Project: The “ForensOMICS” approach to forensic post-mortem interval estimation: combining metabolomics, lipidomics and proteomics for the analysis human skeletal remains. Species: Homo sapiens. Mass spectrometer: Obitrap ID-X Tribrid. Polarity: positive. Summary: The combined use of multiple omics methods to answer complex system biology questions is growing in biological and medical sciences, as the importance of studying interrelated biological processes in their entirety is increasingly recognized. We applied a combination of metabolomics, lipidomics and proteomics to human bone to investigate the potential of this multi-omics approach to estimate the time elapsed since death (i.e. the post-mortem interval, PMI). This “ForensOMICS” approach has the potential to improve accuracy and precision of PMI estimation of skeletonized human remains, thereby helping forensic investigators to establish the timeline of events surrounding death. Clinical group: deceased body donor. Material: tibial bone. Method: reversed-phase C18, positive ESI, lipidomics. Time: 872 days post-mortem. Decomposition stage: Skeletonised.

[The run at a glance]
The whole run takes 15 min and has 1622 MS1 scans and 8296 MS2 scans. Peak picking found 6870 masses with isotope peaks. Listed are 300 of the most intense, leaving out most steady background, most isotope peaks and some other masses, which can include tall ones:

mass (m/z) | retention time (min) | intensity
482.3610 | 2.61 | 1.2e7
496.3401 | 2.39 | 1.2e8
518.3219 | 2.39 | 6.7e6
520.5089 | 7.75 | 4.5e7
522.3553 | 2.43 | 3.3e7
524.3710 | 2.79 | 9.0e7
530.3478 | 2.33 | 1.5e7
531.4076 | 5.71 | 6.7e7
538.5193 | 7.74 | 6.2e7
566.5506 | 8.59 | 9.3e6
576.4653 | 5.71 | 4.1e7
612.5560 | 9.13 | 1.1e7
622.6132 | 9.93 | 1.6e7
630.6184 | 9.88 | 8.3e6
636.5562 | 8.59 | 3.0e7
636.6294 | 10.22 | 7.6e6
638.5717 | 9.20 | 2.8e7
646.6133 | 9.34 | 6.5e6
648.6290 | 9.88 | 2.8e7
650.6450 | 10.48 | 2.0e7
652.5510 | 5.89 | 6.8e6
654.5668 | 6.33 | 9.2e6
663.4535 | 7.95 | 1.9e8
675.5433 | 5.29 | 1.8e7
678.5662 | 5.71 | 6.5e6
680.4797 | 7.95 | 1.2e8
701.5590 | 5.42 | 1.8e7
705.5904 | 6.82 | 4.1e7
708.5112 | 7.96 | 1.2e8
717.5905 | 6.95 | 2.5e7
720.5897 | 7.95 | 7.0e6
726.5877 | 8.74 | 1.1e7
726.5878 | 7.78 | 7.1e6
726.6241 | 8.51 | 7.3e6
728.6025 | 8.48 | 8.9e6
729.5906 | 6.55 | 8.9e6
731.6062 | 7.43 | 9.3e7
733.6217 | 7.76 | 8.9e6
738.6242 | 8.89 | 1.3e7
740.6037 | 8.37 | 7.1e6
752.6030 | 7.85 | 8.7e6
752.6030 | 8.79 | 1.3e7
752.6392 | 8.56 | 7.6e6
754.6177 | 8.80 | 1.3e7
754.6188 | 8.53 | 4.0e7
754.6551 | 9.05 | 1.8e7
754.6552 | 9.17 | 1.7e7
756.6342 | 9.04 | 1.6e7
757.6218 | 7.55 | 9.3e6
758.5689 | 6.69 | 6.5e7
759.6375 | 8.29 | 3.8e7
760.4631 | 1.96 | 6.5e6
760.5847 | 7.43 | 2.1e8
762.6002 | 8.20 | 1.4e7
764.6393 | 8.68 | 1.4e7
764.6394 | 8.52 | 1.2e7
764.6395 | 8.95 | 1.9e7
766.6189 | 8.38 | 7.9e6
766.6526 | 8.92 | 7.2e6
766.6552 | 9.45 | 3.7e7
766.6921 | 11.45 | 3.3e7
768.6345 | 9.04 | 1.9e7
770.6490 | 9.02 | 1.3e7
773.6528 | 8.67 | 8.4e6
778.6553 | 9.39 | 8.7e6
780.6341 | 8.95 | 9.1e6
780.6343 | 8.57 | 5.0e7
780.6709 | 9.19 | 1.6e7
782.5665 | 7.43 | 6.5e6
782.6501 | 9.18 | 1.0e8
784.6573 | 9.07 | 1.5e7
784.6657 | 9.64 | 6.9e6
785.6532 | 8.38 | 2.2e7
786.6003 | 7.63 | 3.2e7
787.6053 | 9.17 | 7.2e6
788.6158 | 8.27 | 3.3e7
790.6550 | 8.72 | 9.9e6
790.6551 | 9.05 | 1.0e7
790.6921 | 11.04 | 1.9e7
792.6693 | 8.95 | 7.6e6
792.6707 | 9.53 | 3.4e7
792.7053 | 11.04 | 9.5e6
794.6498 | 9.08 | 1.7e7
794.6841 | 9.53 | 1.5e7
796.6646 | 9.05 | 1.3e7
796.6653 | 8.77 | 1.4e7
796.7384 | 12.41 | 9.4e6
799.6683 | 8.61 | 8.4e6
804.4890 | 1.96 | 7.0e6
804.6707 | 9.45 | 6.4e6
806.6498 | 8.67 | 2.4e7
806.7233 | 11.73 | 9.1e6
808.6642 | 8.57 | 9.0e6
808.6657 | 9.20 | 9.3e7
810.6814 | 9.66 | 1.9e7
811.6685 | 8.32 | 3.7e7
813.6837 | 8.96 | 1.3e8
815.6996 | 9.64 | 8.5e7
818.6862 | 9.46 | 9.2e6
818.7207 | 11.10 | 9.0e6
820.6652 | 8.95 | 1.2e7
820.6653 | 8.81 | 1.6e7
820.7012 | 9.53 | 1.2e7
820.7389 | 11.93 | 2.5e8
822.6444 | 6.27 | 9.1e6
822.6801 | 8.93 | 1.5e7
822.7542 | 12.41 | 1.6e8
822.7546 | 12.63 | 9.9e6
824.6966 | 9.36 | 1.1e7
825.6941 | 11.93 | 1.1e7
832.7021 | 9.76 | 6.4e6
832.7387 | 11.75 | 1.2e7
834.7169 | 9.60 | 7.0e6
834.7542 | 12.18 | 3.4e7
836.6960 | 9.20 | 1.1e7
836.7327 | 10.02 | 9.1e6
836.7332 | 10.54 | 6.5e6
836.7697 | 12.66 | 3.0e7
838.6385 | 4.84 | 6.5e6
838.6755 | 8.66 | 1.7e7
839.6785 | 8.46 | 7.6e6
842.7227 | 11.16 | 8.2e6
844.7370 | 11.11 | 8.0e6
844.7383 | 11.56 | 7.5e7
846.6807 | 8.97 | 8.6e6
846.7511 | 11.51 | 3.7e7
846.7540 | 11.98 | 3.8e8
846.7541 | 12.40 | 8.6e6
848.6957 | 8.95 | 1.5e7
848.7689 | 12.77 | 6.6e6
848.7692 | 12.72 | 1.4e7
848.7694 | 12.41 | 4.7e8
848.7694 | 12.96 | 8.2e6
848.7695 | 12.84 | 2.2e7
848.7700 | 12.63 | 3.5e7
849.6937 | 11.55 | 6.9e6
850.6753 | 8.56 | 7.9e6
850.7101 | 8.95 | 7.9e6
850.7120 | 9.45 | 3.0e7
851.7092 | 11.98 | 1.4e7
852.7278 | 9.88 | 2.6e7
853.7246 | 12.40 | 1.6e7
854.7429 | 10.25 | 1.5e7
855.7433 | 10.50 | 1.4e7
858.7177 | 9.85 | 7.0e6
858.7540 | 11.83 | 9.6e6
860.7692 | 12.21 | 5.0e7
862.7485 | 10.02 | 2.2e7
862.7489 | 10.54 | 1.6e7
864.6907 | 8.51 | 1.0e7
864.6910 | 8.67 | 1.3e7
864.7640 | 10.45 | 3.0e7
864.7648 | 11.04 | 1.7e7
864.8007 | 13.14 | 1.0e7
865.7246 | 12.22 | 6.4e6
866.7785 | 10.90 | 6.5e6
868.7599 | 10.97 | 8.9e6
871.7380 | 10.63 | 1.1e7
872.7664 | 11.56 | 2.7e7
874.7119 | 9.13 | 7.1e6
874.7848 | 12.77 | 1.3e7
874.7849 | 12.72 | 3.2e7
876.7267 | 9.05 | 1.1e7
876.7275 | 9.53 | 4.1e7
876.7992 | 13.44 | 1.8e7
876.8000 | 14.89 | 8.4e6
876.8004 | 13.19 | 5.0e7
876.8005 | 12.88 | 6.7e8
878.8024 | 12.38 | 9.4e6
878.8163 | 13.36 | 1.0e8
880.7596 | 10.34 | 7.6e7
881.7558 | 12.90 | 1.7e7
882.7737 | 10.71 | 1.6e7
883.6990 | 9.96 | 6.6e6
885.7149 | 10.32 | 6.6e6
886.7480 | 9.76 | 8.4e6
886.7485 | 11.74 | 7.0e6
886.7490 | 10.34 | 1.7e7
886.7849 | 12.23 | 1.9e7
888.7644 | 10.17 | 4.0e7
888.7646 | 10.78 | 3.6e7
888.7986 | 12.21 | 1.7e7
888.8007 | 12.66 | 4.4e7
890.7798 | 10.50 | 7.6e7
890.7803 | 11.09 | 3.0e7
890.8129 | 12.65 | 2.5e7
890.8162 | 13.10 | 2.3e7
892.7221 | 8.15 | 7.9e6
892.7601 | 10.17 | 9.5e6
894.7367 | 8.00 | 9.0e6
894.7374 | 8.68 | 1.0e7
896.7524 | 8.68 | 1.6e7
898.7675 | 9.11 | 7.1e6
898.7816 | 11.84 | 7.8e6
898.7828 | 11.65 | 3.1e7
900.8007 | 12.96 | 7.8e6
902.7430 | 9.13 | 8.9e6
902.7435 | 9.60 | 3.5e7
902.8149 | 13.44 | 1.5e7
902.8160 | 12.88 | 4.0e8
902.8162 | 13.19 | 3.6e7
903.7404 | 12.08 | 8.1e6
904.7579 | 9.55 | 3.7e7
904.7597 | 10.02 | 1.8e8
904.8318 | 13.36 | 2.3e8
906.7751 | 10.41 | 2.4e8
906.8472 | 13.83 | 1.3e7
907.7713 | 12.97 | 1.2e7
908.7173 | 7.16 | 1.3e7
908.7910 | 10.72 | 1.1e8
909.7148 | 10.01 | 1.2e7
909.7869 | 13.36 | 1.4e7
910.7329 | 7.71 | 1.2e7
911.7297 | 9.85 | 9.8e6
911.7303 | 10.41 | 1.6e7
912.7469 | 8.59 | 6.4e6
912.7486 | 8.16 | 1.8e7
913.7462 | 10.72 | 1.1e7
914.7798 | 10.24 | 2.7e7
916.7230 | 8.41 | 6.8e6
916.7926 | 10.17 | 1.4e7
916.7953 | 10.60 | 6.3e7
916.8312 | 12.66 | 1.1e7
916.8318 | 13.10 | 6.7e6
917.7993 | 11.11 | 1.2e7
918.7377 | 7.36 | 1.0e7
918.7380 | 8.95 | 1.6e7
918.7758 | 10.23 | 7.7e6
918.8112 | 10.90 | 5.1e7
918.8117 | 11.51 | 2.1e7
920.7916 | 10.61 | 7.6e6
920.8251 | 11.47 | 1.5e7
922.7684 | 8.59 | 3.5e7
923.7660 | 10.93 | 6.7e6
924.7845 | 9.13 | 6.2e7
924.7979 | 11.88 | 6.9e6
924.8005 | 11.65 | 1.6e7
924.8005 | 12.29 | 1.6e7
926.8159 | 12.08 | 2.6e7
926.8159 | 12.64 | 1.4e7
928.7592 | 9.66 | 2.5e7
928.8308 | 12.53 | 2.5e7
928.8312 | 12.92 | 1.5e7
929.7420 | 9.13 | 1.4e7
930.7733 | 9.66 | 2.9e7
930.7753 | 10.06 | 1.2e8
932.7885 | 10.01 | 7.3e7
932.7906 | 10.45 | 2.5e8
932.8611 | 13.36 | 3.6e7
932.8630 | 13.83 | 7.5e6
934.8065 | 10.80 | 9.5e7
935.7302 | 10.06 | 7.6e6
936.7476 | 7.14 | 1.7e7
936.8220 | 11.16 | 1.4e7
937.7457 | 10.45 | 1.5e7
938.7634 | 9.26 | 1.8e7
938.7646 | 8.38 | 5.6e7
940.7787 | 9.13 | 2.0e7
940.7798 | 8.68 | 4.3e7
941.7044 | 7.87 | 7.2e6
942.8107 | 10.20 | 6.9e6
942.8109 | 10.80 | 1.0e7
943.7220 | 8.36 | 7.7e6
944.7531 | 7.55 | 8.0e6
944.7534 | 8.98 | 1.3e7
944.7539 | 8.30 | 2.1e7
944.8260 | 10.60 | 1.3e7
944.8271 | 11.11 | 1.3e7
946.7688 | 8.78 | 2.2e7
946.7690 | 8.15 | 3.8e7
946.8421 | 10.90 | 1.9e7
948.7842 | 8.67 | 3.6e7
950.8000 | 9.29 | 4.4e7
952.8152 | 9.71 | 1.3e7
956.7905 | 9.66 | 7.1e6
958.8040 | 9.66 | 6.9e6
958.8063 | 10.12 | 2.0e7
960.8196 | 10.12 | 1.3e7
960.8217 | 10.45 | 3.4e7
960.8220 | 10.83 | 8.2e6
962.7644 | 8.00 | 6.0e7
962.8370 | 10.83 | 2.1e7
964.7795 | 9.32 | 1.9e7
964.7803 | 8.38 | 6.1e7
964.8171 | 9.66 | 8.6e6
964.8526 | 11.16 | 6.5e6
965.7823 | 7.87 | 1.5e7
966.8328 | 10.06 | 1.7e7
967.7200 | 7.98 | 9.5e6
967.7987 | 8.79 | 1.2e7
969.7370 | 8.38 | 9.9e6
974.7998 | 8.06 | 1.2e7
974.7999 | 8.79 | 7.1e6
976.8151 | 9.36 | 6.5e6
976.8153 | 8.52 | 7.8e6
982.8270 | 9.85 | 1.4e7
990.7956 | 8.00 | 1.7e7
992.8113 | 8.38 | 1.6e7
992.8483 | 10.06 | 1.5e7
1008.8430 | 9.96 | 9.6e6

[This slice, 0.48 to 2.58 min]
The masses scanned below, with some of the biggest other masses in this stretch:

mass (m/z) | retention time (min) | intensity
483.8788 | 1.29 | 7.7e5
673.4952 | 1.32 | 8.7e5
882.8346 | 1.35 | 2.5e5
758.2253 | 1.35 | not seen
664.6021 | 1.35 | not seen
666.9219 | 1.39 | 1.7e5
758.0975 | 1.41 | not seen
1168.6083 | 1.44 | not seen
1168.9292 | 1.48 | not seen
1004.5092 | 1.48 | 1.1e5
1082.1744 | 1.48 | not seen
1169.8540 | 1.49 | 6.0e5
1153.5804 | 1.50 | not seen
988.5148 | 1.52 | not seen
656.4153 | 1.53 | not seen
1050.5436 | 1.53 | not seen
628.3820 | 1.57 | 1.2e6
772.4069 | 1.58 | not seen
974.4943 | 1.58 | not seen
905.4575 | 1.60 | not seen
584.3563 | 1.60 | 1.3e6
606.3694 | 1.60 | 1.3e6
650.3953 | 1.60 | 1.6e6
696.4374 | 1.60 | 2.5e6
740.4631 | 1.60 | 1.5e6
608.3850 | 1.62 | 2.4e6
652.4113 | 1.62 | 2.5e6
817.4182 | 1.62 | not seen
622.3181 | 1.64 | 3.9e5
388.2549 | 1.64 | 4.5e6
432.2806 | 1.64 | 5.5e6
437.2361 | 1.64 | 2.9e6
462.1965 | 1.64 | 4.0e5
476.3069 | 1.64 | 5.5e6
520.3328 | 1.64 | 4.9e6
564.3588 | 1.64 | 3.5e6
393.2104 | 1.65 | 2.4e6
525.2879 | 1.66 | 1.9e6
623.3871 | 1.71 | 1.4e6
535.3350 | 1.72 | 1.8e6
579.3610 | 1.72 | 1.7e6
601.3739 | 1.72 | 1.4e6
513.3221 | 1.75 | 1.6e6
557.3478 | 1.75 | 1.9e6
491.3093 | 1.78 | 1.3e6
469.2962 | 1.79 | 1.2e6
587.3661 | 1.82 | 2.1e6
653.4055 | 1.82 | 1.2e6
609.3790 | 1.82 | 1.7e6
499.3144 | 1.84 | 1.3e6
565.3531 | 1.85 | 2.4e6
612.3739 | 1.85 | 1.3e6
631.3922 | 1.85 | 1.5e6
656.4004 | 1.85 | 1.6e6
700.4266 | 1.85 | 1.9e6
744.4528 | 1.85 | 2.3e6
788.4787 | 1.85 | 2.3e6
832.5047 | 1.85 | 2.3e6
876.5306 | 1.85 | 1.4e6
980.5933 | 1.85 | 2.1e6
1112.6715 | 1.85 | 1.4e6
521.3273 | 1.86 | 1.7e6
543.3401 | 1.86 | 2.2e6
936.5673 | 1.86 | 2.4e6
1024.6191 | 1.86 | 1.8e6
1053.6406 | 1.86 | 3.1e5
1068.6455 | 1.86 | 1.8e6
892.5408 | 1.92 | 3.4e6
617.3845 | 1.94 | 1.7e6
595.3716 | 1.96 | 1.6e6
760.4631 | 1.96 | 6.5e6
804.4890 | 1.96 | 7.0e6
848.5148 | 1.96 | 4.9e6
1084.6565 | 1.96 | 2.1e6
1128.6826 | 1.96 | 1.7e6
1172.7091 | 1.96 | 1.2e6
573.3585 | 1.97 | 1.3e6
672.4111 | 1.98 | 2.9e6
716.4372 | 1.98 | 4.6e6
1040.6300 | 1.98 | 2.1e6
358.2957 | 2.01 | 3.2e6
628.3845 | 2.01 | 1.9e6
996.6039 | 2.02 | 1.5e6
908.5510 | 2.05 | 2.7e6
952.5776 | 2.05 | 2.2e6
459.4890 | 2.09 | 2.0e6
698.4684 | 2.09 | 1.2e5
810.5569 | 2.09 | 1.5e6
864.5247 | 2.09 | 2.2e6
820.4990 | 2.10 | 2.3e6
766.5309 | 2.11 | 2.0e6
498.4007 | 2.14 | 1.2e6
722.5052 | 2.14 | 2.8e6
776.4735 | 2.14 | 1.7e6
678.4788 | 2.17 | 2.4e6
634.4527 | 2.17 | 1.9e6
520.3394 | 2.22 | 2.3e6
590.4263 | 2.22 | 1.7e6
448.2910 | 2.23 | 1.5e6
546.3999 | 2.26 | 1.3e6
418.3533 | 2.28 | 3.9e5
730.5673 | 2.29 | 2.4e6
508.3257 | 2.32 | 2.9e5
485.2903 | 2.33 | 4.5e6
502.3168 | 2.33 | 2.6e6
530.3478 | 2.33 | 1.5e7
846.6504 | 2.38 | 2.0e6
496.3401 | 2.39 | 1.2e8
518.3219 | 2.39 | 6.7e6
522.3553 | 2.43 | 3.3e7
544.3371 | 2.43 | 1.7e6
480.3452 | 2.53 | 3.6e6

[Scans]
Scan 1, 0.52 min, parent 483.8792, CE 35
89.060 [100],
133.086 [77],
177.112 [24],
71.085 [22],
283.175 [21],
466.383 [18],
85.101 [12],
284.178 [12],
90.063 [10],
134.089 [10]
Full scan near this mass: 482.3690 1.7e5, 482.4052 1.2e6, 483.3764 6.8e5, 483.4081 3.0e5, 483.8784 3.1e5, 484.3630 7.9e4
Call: By mass alone: 89.060 C4H9O2+, 85.101 C6H13+, 71.085 C5H11+. The spectrum may be mixed.

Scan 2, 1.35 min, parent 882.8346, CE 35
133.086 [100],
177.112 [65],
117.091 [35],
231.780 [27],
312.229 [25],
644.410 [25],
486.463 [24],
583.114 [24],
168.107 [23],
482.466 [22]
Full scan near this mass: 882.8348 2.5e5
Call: By mass alone: 117.091 C6H13O2+.

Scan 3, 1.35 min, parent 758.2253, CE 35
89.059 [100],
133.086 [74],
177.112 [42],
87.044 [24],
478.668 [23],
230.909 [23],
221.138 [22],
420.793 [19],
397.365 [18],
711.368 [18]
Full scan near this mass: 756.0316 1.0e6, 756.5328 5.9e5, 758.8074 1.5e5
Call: By mass alone: 89.059 C4H9O2+, 87.044 C4H7O2+.

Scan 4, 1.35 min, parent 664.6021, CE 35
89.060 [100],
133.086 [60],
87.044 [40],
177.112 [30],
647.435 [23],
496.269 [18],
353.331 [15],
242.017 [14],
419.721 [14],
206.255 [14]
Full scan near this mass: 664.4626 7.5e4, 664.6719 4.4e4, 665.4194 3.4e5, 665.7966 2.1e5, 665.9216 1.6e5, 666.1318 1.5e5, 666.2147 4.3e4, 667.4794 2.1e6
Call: By mass alone: 89.060 C4H9O2+, 87.044 C4H7O2+.

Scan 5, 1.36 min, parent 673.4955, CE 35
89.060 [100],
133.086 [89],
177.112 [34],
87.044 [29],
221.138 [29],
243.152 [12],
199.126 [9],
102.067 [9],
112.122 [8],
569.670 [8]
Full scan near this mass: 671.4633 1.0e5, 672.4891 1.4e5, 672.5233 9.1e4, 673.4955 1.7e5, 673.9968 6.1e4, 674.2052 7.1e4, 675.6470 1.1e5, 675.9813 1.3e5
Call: By mass alone: 89.060 C4H9O2+, 87.044 C4H7O2+.

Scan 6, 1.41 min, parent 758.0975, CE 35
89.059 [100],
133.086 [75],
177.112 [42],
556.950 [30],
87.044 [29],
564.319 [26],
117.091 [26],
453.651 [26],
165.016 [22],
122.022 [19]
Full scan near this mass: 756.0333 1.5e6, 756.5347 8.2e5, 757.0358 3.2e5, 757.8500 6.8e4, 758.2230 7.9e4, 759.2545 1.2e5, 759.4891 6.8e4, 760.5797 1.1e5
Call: By mass alone: 117.091 C6H13O2+, 89.059 C4H9O2+, 87.044 C4H7O2+.

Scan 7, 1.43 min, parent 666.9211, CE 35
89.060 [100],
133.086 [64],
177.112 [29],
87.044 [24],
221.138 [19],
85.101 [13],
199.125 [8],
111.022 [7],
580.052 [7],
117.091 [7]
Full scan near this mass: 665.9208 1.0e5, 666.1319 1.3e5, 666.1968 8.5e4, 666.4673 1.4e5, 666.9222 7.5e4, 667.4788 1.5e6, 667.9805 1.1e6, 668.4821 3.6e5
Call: By mass alone: 117.091 C6H13O2+, 89.060 C4H9O2+, 87.044 C4H7O2+, 85.101 C6H13+. The spectrum may be mixed.

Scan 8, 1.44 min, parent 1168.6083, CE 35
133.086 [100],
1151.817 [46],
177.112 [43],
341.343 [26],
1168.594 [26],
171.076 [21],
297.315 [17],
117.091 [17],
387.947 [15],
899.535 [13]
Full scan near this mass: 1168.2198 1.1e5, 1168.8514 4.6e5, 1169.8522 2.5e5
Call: By mass alone: 171.076 C7H11N2O3+, 117.091 C6H13O2+.

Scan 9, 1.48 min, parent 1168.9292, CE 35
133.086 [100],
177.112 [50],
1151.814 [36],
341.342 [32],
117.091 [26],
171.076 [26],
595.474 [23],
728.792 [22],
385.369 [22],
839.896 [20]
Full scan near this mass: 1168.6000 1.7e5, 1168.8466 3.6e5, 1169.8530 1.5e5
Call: By mass alone: 171.076 C7H11N2O3+, 117.091 C6H13O2+.

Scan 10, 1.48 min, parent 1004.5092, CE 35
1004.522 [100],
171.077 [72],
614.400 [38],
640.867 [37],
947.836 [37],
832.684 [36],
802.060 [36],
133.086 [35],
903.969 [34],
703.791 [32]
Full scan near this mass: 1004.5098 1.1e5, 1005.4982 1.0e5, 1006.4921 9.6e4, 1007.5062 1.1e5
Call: Not annotated.

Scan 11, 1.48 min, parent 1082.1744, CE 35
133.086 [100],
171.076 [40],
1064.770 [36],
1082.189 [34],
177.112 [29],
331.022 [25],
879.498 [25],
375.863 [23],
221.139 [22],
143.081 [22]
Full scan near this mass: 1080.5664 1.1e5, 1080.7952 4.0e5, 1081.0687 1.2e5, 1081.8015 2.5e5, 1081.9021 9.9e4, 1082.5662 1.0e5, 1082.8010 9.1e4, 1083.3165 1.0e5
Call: By mass alone: 171.076 C7H11N2O3+, 143.081 C6H11N2O2+.

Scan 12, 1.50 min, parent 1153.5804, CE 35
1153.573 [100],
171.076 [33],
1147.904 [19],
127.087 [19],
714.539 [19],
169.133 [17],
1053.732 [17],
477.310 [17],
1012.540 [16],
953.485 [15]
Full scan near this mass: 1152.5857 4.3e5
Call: By mass alone: 171.076 C7H11N2O3+, 169.133 C9H17N2O+, 127.087 C6H11N2O+.

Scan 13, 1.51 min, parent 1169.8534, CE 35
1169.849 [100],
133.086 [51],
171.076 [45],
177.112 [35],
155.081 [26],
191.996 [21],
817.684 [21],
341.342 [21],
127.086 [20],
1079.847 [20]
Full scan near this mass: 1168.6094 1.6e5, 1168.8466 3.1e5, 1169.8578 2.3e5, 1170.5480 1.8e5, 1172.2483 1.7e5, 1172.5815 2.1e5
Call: By mass alone: 171.076 C7H11N2O3+, 155.081 C7H11N2O2+.

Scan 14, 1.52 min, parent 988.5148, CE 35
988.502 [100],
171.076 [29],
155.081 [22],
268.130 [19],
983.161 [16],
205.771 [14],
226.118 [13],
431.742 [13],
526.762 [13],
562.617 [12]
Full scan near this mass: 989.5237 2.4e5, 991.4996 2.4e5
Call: By mass alone: 171.076 C7H11N2O3+, 155.081 C7H11N2O2+.

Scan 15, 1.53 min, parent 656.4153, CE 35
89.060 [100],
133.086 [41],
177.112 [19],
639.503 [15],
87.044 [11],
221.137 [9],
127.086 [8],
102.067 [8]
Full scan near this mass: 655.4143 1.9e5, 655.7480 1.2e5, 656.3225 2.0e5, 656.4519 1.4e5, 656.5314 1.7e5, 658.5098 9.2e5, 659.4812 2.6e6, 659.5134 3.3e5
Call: Formula candidates: C38H58NO8+ 0.56. If right, neutral C38H57NO8, [M+H]+. By mass alone: 89.060 C4H9O2+, 87.044 C4H7O2+.

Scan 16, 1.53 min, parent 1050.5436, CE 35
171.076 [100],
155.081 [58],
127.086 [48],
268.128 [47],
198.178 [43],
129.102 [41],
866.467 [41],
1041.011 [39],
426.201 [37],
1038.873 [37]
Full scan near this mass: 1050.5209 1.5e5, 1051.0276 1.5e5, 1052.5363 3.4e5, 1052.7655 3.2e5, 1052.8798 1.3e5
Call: By mass alone: 171.076 C7H11N2O3+, 155.081 C7H11N2O2+, 129.102 C6H13N2O+, 127.086 C6H11N2O+.

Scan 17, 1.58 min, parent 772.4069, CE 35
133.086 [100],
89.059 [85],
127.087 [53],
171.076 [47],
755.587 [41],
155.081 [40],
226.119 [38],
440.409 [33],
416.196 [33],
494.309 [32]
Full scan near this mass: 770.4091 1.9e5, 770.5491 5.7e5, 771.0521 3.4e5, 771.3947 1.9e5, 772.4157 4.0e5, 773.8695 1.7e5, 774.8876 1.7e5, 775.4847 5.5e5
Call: By mass alone: 171.076 C7H11N2O3+, 155.081 C7H11N2O2+, 127.087 C6H11N2O+, 89.059 C4H9O2+.

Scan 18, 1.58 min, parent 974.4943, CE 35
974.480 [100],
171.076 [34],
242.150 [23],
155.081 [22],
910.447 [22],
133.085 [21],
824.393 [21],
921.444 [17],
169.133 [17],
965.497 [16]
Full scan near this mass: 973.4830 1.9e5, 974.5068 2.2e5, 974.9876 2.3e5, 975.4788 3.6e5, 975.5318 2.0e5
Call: By mass alone: 171.076 C7H11N2O3+, 169.133 C9H17N2O+, 155.081 C7H11N2O2+.

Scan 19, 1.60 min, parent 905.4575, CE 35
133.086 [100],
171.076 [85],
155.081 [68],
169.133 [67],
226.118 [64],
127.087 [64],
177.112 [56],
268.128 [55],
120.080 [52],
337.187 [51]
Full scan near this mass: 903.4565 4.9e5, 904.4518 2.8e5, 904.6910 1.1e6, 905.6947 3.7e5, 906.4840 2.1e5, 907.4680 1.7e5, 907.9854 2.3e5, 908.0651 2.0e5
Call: By mass alone: 171.076 C7H11N2O3+, 169.133 C9H17N2O+, 155.081 C7H11N2O2+, 127.087 C6H11N2O+, 120.080 C8H10N+.

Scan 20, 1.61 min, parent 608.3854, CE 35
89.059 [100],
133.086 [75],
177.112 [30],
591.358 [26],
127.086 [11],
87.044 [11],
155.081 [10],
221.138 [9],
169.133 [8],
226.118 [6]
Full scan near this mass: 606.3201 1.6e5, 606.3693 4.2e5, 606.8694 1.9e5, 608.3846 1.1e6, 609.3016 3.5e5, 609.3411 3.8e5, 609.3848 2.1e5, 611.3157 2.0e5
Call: Tentative: HO-PEG13-OH (C26H54O14, [M+NH4]+), OCCOCCOCCOCCOCCOCCOCCOCCOCCOCCOCCOCCOCCO, or a close isomer.
Peak formulas, by exact mass: 87.044 C4H7O2+; 89.059 C4H9O2+; 177.112 C8H17O4+; 221.138 C10H21O5+

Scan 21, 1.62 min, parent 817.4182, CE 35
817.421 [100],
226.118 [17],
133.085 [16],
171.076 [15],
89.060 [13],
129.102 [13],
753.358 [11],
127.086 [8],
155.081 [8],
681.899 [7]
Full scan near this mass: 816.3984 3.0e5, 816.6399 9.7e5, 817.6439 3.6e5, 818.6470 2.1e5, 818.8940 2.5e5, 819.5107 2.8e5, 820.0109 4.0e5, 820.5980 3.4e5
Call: By mass alone: 171.076 C7H11N2O3+, 155.081 C7H11N2O2+, 129.102 C6H13N2O+, 127.086 C6H11N2O+, 89.060 C4H9O2+.

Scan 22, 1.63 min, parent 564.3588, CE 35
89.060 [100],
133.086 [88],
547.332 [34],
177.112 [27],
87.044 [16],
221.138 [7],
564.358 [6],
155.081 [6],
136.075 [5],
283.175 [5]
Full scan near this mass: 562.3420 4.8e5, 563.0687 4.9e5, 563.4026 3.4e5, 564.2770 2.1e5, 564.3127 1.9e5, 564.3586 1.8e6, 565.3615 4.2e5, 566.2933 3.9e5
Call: Tentative: dodecaethylene glycol (C24H50O13, [M+NH4]+), OCCOCCOCCOCCOCCOCCOCCOCCOCCOCCOCCOCCO, or a close isomer.
Peak formulas, by exact mass: 87.044 C4H7O2+; 89.060 C4H9O2+; 177.112 C8H17O4+; 221.138 C10H21O5+; 547.332 C24H51O13+ loss of NH3; 564.358 precursor

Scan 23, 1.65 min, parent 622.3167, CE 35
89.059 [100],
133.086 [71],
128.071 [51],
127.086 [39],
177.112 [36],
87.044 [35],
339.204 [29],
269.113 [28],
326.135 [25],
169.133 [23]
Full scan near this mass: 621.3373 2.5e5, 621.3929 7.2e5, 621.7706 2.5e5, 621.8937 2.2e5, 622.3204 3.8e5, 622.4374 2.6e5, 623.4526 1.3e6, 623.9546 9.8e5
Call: By mass alone: 169.133 C9H17N2O+, 128.071 C6H10NO2+, 127.086 C6H11N2O+, 89.059 C4H9O2+, 87.044 C4H7O2+. The spectrum may be mixed.

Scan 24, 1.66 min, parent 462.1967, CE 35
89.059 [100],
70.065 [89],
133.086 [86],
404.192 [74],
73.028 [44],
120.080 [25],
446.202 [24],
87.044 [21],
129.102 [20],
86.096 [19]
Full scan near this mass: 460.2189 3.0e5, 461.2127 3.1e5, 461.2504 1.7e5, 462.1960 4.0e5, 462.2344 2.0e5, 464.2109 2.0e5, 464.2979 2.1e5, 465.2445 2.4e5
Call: By mass alone: 129.102 C6H13N2O+, 120.080 C8H10N+, 89.059 C4H9O2+, 87.044 C4H7O2+, 86.096 C5H12N+, 73.028 C3H5O2+, 70.065 C4H8N+.

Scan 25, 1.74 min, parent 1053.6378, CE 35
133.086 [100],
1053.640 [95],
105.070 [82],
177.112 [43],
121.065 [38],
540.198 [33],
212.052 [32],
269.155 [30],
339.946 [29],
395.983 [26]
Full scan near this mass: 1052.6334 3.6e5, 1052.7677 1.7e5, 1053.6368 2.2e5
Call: By mass alone: 121.065 C8H9O+, 105.070 C8H9+.

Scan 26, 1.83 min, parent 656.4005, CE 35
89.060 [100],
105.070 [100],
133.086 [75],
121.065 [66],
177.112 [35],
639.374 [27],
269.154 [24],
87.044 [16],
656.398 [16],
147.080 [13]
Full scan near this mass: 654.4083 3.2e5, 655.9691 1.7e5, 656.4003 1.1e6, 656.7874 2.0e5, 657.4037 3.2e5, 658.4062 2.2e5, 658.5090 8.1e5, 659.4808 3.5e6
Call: Likely formula C34H54O11 ([M+NH4]+, ion C34H58NO11+). Confidence 0.97.
Peak formulas, by exact mass: 87.044 C4H7O2+; 89.060 C4H9O2+; 105.070 C8H9+; 121.065 C8H9O+; 147.080 C10H11O+; 177.112 C8H17O4+; 269.154 C18H21O2+; 639.374 C34H55O11+ loss of NH3; 656.398 precursor
Structure candidates for C34H54O11 [M+NH4]+, most likely first: 0.08 CC(c1ccccc1)c1ccc(OCCOCCOCCOCCOCCOCCOCCOCCOCCOCCO)cc1 (in silico); 0.03 CC(c1ccccc1)c1ccccc1OCCOCCOCCOCCOCCOCCOCCOCCOCCOCCO (in silico); 0.89 something else

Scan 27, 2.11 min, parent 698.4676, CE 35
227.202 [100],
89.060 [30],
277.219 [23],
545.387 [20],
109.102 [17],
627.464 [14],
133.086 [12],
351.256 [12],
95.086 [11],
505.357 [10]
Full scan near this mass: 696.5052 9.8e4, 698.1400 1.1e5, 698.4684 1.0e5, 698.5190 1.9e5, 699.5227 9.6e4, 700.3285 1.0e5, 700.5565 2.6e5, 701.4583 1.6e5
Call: The ion is C34H68NO13+. A better scan would help confirm this. The spectrum may be mixed.

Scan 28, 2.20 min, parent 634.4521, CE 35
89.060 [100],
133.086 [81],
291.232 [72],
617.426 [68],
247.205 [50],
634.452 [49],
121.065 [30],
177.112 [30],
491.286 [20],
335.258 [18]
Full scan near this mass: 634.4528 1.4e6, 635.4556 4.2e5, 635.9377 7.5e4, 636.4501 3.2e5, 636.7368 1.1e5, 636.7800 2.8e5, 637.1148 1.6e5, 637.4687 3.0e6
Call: [M+NH4]+ of C33H60O10. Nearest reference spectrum Nonoxynol-9, CCCCCCCCCc1ccc(OCCOCCOCCOCCOCCOCCOCCOCCOCCO)cc1; the fit is partial, so an isomer is as likely. (Phenol ethers).
Peak formulas, by exact mass: 89.060 C4H9O2+; 121.065 C8H9O+; 177.112 C8H17O4+; 247.205 C17H27O+; 291.232 C19H31O2+; 335.258 C21H35O3+; 491.286 C24H43O10+; 617.426 C33H61O10+ loss of NH3; 634.452 precursor

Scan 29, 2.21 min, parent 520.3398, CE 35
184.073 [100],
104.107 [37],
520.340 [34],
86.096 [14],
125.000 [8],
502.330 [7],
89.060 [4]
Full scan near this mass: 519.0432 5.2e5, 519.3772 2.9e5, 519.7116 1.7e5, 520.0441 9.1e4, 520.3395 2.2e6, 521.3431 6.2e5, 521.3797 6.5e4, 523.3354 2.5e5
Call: Fragments are those of a lysophosphatidylcholine. Mass fits LPC 18:2, C26H50NO7P, as [M+H]+. Double-bond position and branching are not determined.
Peak formulas, by exact mass: 86.096 C5H12N+; 104.107 C5H14NO+; 125.000 C2H6O4P+; 184.073 C5H15NO4P+; 502.330 C26H49NO6P+ loss of H2O; 520.340 precursor

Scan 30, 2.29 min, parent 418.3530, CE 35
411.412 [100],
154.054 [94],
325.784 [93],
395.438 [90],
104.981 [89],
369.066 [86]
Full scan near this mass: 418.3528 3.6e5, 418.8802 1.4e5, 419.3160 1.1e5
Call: Best ion formula, uncertain: C23H48NO5+. This ion alone may not settle the call. Some main peaks are unassigned, so the spectrum may be mixed.

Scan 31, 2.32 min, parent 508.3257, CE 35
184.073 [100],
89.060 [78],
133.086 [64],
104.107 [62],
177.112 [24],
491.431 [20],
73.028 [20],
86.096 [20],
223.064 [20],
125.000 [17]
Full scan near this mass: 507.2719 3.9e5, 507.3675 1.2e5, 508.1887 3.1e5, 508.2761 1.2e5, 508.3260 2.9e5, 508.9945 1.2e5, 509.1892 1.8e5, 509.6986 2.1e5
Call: Formula candidates: C28H46NO7+ 0.31. By mass alone: 104.107 C5H14NO+, 89.060 C4H9O2+, 86.096 C5H12N+, 73.028 C3H5O2+. The spectrum may be mixed.

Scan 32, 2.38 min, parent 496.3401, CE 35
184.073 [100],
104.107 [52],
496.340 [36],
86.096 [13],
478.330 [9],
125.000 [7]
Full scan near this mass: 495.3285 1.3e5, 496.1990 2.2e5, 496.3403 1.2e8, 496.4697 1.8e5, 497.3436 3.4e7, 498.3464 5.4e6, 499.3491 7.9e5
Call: [M+H]+ of LPC 16:0, C24H50NO7P (rule-based lipid annotation).
Peak formulas, by exact mass: 86.096 C5H12N+; 104.107 C5H14NO+; 125.000 C2H6O4P+; 184.073 C5H15NO4P+; 478.330 C24H49NO6P+ loss of H2O; 496.340 precursor

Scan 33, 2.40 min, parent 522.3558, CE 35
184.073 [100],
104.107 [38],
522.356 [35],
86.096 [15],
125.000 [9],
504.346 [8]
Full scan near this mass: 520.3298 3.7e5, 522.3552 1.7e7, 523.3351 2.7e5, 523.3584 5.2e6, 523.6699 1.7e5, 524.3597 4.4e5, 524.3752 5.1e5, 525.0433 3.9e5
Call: Fragments are those of a lysophosphatidylcholine. Mass fits LPC 18:1, C26H52NO7P, as [M+H]+.
Peak formulas, by exact mass: 86.096 C5H12N+; 104.107 C5H14NO+; 125.000 C2H6O4P+; 184.073 C5H15NO4P+; 504.346 C26H51NO6P+ loss of H2O; 522.356 precursor

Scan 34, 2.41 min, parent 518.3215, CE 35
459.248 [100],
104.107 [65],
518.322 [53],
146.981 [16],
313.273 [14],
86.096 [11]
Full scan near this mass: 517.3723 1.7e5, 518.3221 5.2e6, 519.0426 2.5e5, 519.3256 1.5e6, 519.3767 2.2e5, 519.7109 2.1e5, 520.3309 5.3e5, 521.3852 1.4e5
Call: Appears at about the same time as scan 32, and together they fit one molecule, C24H50NO7P, as [M+H]+ there and [M+Na]+ here. LPC 16:0, C24H50NO7P, [M+Na]+ (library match). Branching and the place of the chain on the backbone are not determined. Class: lysophosphatidylcholine.
Peak formulas, by exact mass: 86.096 C5H12N+; 104.107 C5H14NO+; 146.981 C2H5NaO4P+; 313.273 C19H37O3+; 459.248 C21H41NaO7P+ loss of C3H9N; 518.322 precursor

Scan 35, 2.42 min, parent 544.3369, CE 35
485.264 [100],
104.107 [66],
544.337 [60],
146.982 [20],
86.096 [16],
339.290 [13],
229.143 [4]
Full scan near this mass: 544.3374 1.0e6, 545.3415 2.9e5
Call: Comes out with scan 33, and the two masses fit one molecule, C26H52NO7P, as [M+H]+ there and [M+Na]+ here. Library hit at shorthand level: LPC 18:1 | C26H52NO7P | [M+Na]+. Double-bond position and branching are not determined.
Peak formulas, by exact mass: 86.096 C5H12N+; 104.107 C5H14NO+; 146.982 C2H5NaO4P+; 339.290 C21H39O3+; 485.264 C23H43NaO7P+ loss of C3H9N; 544.337 precursor

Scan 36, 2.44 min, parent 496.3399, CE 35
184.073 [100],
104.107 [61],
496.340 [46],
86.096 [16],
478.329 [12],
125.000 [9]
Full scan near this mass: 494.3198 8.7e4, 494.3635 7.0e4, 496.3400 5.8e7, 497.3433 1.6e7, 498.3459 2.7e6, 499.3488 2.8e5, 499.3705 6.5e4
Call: Level 3: LPC 16:0 | C24H50NO7P | [M+H]+. The spectrum gives chain length, not branching or attachment site.
Peak formulas, by exact mass: 86.096 C5H12N+; 104.107 C5H14NO+; 125.000 C2H6O4P+; 184.073 C5H15NO4P+; 478.329 C24H49NO6P+ loss of H2O; 496.340 precursor

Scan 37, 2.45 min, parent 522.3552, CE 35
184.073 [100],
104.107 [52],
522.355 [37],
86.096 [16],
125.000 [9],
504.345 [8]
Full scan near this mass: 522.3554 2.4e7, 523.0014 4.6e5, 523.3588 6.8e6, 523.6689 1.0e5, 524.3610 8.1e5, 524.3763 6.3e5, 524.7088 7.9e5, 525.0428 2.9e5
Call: [M+H]+ of LPC 18:1, C26H52NO7P (rule-based lipid annotation).
Peak formulas, by exact mass: 86.096 C5H12N+; 104.107 C5H14NO+; 125.000 C2H6O4P+; 184.073 C5H15NO4P+; 504.345 C26H51NO6P+ loss of H2O; 522.355 precursor

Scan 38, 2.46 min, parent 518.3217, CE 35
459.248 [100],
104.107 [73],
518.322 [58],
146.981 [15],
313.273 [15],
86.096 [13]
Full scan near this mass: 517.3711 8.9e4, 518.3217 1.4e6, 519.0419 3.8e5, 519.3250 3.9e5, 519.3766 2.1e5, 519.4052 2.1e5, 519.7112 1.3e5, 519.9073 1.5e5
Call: Elutes with scan 32, and together they fit one molecule, C24H50NO7P, as [M+H]+ there and [M+Na]+ here. C24H50NO7P, seen as [M+Na]+: LPC 16:0.
Peak formulas, by exact mass: 86.096 C5H12N+; 104.107 C5H14NO+; 146.981 C2H5NaO4P+; 313.273 C19H37O3+; 459.248 C21H41NaO7P+ loss of C3H9N; 518.322 precursor

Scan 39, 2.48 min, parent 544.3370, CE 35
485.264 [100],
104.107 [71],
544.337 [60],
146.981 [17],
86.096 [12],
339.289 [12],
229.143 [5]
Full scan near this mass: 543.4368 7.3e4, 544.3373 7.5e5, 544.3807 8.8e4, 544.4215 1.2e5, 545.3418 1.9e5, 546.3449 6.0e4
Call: Comes out with scan 33, and together they fit one molecule, C26H52NO7P, as [M+H]+ there and [M+Na]+ here. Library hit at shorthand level: LPC 18:1 | C26H52NO7P | [M+Na]+. Belongs to lysophosphatidylcholine.
Peak formulas, by exact mass: 86.096 C5H12N+; 104.107 C5H14NO+; 146.981 C2H5NaO4P+; 339.289 C21H39O3+; 485.264 C23H43NaO7P+ loss of C3H9N; 544.337 precursor

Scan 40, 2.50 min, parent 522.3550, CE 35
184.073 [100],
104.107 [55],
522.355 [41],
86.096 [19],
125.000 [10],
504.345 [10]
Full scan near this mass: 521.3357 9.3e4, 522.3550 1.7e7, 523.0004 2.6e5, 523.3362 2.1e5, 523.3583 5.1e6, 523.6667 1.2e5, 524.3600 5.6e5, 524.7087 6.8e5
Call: Level 3: LPC 18:1 | C26H52NO7P | [M+H]+.
Peak formulas, by exact mass: 86.096 C5H12N+; 104.107 C5H14NO+; 125.000 C2H6O4P+; 184.073 C5H15NO4P+; 504.345 C26H51NO6P+ loss of H2O; 522.355 precursor

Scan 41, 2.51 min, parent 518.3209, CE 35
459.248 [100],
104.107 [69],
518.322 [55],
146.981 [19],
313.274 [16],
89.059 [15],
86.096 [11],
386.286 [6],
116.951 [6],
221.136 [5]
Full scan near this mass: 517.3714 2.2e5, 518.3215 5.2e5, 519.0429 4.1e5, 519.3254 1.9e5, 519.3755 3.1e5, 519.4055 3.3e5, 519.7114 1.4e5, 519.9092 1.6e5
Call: Appears at about the same time as scan 32, and the two masses fit one molecule, C24H50NO7P, as [M+H]+ there and [M+Na]+ here. C24H50NO7P, seen as [M+Na]+: LPC 16:0.
Peak formulas, by exact mass: 86.096 C5H12N+; 104.107 C5H14NO+; 146.981 C2H5NaO4P+; 313.274 C19H37O3+; 459.248 C21H41NaO7P+ loss of C3H9N; 518.322 precursor

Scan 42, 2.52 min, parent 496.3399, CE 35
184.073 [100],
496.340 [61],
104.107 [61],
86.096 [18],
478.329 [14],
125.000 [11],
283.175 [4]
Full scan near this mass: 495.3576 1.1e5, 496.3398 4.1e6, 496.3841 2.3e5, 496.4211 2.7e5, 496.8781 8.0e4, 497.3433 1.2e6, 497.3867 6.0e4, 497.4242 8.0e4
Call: [M+H]+ of LPC 16:0, C24H50NO7P (rule-based lipid annotation).
Peak formulas, by exact mass: 86.096 C5H12N+; 104.107 C5H14NO+; 125.000 C2H6O4P+; 184.073 C5H15NO4P+; 478.329 C24H49NO6P+ loss of H2O; 496.340 precursor

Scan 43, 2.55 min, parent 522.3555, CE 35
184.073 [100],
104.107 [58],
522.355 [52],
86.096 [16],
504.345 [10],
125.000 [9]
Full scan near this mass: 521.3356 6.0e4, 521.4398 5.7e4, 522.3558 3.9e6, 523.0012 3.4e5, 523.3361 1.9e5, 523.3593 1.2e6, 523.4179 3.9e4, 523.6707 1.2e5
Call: Fragments are those of a lysophosphatidylcholine. Mass fits LPC 18:1, C26H52NO7P, as [M+H]+.
Peak formulas, by exact mass: 86.096 C5H12N+; 104.107 C5H14NO+; 125.000 C2H6O4P+; 184.073 C5H15NO4P+; 504.345 C26H51NO6P+ loss of H2O; 522.355 precursor

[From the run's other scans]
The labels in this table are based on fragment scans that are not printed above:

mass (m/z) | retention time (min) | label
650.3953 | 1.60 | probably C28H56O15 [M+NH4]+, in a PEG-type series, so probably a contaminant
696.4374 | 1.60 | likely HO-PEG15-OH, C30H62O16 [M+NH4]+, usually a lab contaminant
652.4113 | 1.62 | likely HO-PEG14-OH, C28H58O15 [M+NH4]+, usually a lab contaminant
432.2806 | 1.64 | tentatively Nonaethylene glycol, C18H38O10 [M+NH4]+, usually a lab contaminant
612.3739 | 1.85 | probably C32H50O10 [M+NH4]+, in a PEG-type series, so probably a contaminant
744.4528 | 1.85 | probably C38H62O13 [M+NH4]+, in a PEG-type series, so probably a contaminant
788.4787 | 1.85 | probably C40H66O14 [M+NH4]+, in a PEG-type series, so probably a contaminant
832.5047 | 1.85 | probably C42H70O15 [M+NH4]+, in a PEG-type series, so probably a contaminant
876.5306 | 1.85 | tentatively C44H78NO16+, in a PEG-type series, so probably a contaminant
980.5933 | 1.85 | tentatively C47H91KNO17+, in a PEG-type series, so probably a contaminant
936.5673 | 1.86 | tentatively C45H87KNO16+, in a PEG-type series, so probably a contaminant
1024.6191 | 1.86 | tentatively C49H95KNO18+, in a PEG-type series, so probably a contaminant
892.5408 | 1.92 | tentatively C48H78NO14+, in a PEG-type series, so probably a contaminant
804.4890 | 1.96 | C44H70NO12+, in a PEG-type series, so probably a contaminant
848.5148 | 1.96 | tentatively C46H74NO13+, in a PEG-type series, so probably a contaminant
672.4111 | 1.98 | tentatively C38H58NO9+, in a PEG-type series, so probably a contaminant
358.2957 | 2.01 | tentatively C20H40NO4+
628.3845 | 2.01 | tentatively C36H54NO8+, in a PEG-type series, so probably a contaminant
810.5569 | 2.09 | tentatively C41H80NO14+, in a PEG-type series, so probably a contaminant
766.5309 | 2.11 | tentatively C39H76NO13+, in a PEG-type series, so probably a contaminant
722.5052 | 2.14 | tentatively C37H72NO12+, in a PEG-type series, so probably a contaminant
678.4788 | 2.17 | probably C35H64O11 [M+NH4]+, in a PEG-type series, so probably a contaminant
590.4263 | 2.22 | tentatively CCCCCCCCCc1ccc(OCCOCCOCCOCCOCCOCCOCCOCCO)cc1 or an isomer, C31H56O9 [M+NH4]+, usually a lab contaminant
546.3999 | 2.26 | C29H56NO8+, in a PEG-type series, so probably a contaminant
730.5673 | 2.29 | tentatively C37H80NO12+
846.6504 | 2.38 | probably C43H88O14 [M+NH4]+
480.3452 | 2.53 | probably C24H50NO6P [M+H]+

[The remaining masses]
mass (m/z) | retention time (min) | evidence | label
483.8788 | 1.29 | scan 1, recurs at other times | not assigned (perhaps background, or a peak's tail)
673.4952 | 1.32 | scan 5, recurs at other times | not assigned (perhaps background, or a peak's tail)
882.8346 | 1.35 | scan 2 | not assigned
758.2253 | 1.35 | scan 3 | not assigned
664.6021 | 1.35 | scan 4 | not assigned
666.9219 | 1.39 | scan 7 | not assigned
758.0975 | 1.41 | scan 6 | not assigned
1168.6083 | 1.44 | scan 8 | not assigned
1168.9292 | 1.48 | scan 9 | not assigned
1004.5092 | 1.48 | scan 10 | not assigned
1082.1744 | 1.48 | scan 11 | not assigned
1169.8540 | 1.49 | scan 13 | not assigned
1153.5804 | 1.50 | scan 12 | not assigned
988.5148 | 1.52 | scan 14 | not assigned
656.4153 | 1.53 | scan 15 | not assigned
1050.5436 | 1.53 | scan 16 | not assigned
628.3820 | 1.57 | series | probably an ethoxylated polymer, one of a series 44.026 Da apart in neutral mass
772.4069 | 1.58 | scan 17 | not assigned
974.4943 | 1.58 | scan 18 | not assigned
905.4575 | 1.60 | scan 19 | not assigned
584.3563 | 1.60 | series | probably an ethoxylated polymer, one of a series 44.026 Da apart in neutral mass
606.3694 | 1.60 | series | probably an ethoxylated polymer, one of a series 44.026 Da apart in neutral mass
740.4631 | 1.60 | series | probably an ethoxylated polymer, one of a series 44.026 Da apart in neutral mass
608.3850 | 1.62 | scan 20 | tentatively HO-PEG13-OH or an isomer, C26H54O14 [M+NH4]+, usually a lab contaminant
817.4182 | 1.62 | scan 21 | not assigned
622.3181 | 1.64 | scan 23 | not assigned
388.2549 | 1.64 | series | probably an ethoxylated polymer, one of a series 44.026 Da apart in neutral mass
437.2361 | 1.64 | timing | probably [M+Na]+ of the molecule that gives 432.2806 (tentatively Nonaethylene glycol), usually a lab contaminant
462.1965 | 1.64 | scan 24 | not assigned
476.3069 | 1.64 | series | probably an ethoxylated polymer, one of a series 44.026 Da apart in neutral mass
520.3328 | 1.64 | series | probably an ethoxylated polymer, one of a series 44.026 Da apart in neutral mass
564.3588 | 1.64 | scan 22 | tentatively dodecaethylene glycol or an isomer, C24H50O13 [M+NH4]+, usually a lab contaminant
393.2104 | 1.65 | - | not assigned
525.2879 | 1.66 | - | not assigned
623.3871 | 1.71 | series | probably an ethoxylated polymer, one of a series 44.026 Da apart in neutral mass
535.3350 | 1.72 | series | probably an ethoxylated polymer, one of a series 44.026 Da apart in neutral mass
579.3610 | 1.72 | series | probably an ethoxylated polymer, one of a series 44.026 Da apart in neutral mass
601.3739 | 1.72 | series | probably an ethoxylated polymer, one of a series 44.026 Da apart in neutral mass
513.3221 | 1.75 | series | probably an ethoxylated polymer, one of a series 44.026 Da apart in neutral mass
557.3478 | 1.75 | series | probably an ethoxylated polymer, one of a series 44.026 Da apart in neutral mass
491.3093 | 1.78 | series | probably an ethoxylated polymer, one of a series 44.026 Da apart in neutral mass
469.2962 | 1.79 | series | probably an ethoxylated polymer, one of a series 44.026 Da apart in neutral mass
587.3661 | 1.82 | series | probably an ethoxylated polymer, one of a series 44.026 Da apart in neutral mass
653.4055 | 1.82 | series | probably an ethoxylated polymer, one of a series 44.026 Da apart in neutral mass
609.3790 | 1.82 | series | probably an ethoxylated polymer, one of a series 44.026 Da apart in neutral mass
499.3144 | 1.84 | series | probably an ethoxylated polymer, one of a series 44.026 Da apart in neutral mass
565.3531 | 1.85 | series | probably an ethoxylated polymer, one of a series 44.026 Da apart in neutral mass
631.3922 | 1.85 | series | probably an ethoxylated polymer, one of a series 44.026 Da apart in neutral mass
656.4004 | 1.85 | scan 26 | probably C34H54O11 [M+NH4]+, in a PEG-type series, so probably a contaminant
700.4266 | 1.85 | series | probably an ethoxylated polymer, one of a series 44.026 Da apart in neutral mass
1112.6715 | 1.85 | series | probably an ethoxylated polymer, one of a series 44.026 Da apart in neutral mass
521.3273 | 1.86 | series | probably an ethoxylated polymer, one of a series 44.026 Da apart in neutral mass
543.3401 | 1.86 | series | probably an ethoxylated polymer, one of a series 44.026 Da apart in neutral mass
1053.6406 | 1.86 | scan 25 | not assigned
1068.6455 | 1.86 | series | probably an ethoxylated polymer, one of a series 44.026 Da apart in neutral mass
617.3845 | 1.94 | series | probably an ethoxylated polymer, one of a series 44.026 Da apart in neutral mass
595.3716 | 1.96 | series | probably an ethoxylated polymer, one of a series 44.026 Da apart in neutral mass
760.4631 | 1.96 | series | probably an ethoxylated polymer, one of a series 44.026 Da apart in neutral mass
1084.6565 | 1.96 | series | probably an ethoxylated polymer, one of a series 44.026 Da apart in neutral mass
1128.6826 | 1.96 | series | probably an ethoxylated polymer, one of a series 44.026 Da apart in neutral mass
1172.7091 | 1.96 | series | probably an ethoxylated polymer, one of a series 44.026 Da apart in neutral mass
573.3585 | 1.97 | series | probably an ethoxylated polymer, one of a series 44.026 Da apart in neutral mass
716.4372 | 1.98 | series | probably an ethoxylated polymer, one of a series 44.026 Da apart in neutral mass
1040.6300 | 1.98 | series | probably an ethoxylated polymer, one of a series 44.026 Da apart in neutral mass
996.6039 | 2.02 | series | probably an ethoxylated polymer, one of a series 44.026 Da apart in neutral mass
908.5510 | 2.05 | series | probably an ethoxylated polymer, one of a series 44.026 Da apart in neutral mass
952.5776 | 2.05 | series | probably an ethoxylated polymer, one of a series 44.026 Da apart in neutral mass
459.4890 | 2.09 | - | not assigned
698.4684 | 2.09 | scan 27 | probably C34H68NO13+ (the spectrum may be mixed)
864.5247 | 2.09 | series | probably an ethoxylated polymer, one of a series 44.026 Da apart in neutral mass
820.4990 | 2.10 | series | probably an ethoxylated polymer, one of a series 44.026 Da apart in neutral mass
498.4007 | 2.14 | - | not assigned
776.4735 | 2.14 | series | probably an ethoxylated polymer, one of a series 44.026 Da apart in neutral mass
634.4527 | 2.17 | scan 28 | tentatively Nonoxynol-9 or an isomer, C33H60O10 [M+NH4]+, usually a lab contaminant
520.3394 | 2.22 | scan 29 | LPC 18:2, C26H50NO7P [M+H]+
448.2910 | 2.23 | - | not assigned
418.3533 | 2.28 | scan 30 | tentatively C23H48NO5+ (the spectrum may be mixed)
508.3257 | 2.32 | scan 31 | not assigned
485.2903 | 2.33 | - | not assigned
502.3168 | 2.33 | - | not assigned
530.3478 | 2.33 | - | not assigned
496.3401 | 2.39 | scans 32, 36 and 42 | LPC 16:0, C24H50NO7P [M+H]+
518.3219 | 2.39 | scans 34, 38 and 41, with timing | probably [M+Na]+ of the molecule that gives 496.3401 (LPC 16:0)
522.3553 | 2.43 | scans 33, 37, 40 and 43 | LPC 18:1, C26H52NO7P [M+H]+
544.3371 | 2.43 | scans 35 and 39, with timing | probably [M+Na]+ of the molecule that gives 522.3553 (LPC 18:1)

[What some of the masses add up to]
- At 1.64 min, 2 masses probably come from one molecule, tentatively Nonaethylene glycol (C18H38O10), usually a lab contaminant: 432.2806 [M+NH4]+ and 437.2361 [M+Na]+.
- At 2.39 min, 2 masses probably come from one molecule, LPC 16:0 (C24H50NO7P): 496.3401 [M+H]+ and 518.3219 [M+Na]+.
- At 2.43 min, 2 masses probably come from one molecule, LPC 18:1 (C26H52NO7P): 522.3553 [M+H]+ and 544.3371 [M+Na]+.